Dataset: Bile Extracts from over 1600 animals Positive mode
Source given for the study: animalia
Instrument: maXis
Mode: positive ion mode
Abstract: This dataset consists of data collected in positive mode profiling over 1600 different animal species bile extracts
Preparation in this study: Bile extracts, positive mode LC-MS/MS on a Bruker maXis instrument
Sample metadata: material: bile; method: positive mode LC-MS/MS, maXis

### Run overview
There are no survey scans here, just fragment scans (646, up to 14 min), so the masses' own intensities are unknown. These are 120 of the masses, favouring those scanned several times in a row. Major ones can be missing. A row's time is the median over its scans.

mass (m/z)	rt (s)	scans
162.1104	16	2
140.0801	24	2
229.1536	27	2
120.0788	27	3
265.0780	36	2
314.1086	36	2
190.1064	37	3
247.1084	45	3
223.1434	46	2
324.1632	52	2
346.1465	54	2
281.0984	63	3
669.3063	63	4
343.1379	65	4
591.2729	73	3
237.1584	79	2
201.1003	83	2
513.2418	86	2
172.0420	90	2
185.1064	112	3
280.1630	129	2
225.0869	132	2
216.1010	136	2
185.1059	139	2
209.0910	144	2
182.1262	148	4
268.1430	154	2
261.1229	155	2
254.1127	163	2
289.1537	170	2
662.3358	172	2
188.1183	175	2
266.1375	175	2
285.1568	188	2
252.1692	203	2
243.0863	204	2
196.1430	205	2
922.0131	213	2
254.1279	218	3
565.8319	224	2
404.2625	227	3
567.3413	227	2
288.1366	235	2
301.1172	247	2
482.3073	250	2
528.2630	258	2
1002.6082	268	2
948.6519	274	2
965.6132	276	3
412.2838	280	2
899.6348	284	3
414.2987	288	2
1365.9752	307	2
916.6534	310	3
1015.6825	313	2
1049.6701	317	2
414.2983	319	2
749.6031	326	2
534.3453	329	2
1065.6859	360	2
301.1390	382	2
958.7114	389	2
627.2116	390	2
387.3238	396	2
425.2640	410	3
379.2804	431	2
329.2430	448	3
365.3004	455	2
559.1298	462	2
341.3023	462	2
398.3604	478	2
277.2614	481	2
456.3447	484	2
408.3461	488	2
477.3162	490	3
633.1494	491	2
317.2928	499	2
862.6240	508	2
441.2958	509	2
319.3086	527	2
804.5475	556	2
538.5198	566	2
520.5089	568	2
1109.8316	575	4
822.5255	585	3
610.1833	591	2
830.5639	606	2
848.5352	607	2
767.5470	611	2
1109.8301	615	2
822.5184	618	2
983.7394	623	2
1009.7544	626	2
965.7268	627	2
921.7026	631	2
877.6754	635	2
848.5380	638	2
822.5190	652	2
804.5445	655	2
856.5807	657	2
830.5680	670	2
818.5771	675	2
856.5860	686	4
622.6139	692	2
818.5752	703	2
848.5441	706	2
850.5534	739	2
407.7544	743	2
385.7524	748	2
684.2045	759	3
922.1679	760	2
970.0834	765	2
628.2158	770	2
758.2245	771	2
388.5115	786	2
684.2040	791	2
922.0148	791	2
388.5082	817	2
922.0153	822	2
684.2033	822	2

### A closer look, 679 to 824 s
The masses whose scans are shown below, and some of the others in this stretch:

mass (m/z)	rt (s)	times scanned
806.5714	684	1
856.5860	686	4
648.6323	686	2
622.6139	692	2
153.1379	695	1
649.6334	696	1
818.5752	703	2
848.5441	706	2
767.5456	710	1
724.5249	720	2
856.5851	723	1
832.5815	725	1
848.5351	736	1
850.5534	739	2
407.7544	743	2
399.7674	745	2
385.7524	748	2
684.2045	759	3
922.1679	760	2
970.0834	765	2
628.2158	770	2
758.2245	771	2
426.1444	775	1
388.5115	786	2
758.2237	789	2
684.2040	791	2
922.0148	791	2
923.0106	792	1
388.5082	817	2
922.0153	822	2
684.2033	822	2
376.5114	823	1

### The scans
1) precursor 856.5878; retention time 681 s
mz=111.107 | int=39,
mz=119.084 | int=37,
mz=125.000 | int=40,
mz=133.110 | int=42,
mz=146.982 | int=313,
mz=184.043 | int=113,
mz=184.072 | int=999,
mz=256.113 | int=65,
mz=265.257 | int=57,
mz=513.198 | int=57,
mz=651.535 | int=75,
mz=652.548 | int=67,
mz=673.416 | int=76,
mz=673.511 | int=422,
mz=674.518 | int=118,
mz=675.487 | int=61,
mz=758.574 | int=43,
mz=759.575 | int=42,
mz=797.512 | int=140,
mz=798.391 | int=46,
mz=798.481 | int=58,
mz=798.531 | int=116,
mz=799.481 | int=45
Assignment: Tentative composition C48H84NNaO8P+. This scan alone may not settle the call. Confidence 0.69.

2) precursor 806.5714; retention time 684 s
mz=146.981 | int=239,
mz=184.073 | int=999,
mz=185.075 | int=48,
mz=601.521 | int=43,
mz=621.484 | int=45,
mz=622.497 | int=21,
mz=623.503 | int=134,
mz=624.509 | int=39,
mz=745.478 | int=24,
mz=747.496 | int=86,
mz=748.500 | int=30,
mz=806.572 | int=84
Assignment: Tentative composition C46H81NO8P+. This scan alone may not settle the call. Confidence 0.68.
Peak formulas, by exact mass:
184.073 C5H15NO4P+
601.521 C39H69O4+
747.496 C43H72O8P+ (loss of C3H9N)
806.572 C46H81NO8P+ precursor

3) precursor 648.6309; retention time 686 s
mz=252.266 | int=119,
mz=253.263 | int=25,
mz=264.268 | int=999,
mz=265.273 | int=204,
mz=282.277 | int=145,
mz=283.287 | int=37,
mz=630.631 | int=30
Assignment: A weak lead: Cer 42:2;O2, C42H81NO3, [M+H]+. Confidence 0.60.
Peak formulas, by exact mass:
252.266 C17H34N+
264.268 C18H34N+
282.277 C18H36NO+

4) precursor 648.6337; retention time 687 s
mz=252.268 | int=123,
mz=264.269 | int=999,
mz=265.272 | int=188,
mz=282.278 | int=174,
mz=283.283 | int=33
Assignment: Ion C42H82NO3+, likely [M+H]+ of C42H81NO3; structure open. Confidence 0.72. Class: Sphingolipids.
Peak formulas, by exact mass:
252.268 C17H34N+
264.269 C18H34N+
282.278 C18H36NO+

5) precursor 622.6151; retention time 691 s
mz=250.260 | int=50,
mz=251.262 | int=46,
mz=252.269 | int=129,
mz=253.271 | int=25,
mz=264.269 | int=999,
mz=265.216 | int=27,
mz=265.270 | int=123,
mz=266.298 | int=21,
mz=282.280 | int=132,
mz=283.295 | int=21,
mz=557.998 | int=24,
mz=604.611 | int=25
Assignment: Ion C40H80NO3+, likely [M+H]+ of C40H79NO3; structure open. Confidence 0.96. Class: Sphingolipids.
Peak formulas, by exact mass:
252.269 C17H34N+
264.269 C18H34N+
282.280 C18H36NO+

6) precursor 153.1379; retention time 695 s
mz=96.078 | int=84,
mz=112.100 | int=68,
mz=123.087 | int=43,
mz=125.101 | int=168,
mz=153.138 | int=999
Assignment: Composition C9H17N2+; not identified further. This scan alone may not settle the call.

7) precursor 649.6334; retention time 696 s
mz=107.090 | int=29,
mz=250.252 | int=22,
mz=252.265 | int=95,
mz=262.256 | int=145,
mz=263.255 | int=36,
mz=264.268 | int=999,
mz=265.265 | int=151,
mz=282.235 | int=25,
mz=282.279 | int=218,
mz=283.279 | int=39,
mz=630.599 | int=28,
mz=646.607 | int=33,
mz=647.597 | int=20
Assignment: A weak lead: Cer 42:2;O2, C42H81NO3, [M+H]+. The selected precursor is its M+1 isotope peak. Confidence 0.63.

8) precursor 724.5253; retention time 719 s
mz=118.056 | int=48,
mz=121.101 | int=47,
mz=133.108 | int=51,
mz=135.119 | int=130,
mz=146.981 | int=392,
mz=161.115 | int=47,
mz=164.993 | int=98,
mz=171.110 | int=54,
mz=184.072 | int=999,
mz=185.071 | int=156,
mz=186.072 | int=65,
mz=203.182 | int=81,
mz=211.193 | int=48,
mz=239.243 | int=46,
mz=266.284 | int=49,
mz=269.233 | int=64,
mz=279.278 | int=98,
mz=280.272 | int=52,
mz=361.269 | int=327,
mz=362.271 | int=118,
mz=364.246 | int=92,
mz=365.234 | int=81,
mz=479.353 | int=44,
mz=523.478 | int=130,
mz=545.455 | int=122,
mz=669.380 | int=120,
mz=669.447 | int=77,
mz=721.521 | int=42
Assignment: Tentative composition C41H75NO7P+.
Peak formulas, by exact mass:
121.101 C9H13+
164.993 C4H6O5P+
184.072 C5H15NO4P+
266.284 C18H36N+
361.269 C23H37O3+
364.246 C21H34NO4+
545.455 C35H61O4+ (loss of C6H14NO3P)

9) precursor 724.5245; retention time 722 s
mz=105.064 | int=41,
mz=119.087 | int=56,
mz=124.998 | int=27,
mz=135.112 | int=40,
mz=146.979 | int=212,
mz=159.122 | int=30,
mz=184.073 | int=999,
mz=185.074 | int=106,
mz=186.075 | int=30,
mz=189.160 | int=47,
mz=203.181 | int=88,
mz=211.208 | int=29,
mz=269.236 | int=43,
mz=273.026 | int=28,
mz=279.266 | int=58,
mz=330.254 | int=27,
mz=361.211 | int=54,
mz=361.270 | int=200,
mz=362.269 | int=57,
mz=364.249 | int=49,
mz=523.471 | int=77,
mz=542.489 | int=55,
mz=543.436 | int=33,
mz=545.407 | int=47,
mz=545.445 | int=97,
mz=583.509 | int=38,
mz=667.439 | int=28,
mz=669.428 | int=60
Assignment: Tentative composition C41H75NO7P+.
Peak formulas, by exact mass:
184.073 C5H15NO4P+
279.266 C19H35O+
361.270 C23H37O3+
362.269 C22H36NO3+
523.471 C33H63O4+
542.489 C36H64NO2+ (loss of C5H11O5P)
545.407 C34H58O3P+ (loss of C7H17NO4)

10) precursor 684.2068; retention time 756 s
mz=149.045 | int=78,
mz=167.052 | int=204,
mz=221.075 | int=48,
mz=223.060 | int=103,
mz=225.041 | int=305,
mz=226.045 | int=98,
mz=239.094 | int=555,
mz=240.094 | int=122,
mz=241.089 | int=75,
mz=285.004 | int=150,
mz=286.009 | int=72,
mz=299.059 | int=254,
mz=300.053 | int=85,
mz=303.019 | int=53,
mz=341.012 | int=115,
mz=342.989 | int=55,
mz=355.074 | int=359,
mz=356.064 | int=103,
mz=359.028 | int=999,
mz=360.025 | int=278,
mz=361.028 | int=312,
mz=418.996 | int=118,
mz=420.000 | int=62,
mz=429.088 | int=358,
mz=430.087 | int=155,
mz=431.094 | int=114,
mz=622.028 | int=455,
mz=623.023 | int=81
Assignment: Likely siloxane background ion. Confidence 0.95.

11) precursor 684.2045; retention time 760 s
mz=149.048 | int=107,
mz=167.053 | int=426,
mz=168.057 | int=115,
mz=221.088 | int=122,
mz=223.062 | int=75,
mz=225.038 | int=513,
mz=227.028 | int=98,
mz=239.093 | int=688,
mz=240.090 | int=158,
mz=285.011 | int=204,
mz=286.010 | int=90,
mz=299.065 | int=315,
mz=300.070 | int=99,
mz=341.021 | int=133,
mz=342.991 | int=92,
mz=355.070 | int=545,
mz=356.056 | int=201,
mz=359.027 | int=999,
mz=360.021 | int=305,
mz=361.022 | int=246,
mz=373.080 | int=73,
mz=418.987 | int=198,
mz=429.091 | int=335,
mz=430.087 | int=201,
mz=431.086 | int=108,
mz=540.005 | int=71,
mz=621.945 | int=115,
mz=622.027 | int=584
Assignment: Likely siloxane background ion. Confidence 0.95.

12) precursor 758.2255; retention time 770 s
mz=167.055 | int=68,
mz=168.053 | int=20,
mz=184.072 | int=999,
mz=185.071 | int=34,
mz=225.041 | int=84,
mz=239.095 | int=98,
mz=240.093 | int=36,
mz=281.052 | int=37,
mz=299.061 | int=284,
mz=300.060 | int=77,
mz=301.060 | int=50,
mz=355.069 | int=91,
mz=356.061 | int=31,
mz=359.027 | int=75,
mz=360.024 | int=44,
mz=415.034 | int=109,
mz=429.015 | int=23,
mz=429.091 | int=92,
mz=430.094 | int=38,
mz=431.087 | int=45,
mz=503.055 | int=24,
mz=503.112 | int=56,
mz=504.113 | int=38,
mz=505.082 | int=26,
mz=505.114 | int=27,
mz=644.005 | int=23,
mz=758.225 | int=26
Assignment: Likely siloxane background ion. Confidence 0.95.

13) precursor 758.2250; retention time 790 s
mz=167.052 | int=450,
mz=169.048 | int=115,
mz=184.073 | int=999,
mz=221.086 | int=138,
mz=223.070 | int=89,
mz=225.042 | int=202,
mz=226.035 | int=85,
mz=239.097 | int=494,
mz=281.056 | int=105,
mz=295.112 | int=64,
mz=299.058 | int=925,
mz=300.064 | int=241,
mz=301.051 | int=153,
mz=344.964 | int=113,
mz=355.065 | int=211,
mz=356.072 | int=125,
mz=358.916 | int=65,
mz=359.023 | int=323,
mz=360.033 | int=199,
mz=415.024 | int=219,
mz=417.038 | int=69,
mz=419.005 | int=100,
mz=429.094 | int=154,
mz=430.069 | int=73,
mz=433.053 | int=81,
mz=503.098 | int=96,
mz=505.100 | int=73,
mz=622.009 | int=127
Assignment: Likely siloxane background ion. Confidence 0.95.

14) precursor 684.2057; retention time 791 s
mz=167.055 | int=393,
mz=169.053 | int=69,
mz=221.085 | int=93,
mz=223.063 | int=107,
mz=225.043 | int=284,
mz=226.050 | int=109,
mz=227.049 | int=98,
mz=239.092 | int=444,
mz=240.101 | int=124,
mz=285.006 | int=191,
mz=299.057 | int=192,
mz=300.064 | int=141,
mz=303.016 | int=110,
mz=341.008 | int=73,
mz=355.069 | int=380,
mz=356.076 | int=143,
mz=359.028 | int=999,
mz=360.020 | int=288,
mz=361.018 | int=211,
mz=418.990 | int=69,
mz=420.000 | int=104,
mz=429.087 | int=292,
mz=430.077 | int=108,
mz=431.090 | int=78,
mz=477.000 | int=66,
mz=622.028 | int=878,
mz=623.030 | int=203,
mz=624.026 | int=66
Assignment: Likely siloxane background ion. Confidence 0.95.

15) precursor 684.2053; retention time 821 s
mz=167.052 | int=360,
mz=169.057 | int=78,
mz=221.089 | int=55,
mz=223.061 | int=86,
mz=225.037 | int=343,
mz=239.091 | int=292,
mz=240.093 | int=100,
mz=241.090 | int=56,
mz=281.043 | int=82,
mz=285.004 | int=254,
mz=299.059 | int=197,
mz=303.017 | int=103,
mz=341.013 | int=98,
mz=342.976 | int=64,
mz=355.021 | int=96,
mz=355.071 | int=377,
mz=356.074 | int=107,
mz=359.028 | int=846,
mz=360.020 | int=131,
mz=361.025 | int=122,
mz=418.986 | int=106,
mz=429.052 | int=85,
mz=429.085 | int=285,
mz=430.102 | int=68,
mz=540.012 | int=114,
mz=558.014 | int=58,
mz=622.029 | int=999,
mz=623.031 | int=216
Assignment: Likely siloxane background ion. Confidence 0.95.

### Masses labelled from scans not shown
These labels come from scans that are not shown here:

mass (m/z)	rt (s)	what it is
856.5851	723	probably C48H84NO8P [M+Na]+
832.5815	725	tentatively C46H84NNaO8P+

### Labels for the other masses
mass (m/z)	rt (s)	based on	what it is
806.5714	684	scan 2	tentatively C46H81NO8P+
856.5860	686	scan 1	tentatively C48H84NNaO8P+
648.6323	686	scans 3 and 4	tentatively Cer 42:2;O2, C42H81NO3 [M+H]+
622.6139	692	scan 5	probably C40H79NO3 [M+H]+
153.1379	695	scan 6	probably C9H17N2+
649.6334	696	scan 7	perhaps an isotope peak of C42H82NO3+
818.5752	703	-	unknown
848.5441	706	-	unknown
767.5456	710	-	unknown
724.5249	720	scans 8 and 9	tentatively C41H75NO7P+
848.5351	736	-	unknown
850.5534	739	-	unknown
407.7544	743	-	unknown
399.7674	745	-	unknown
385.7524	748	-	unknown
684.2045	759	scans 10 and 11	probably a siloxane background ion
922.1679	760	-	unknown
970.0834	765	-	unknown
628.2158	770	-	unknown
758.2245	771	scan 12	probably a siloxane background ion
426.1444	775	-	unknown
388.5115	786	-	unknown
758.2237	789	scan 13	probably a siloxane background ion
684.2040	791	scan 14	probably a siloxane background ion
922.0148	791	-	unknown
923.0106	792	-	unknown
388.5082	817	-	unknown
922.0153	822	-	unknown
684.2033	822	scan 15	probably a siloxane background ion
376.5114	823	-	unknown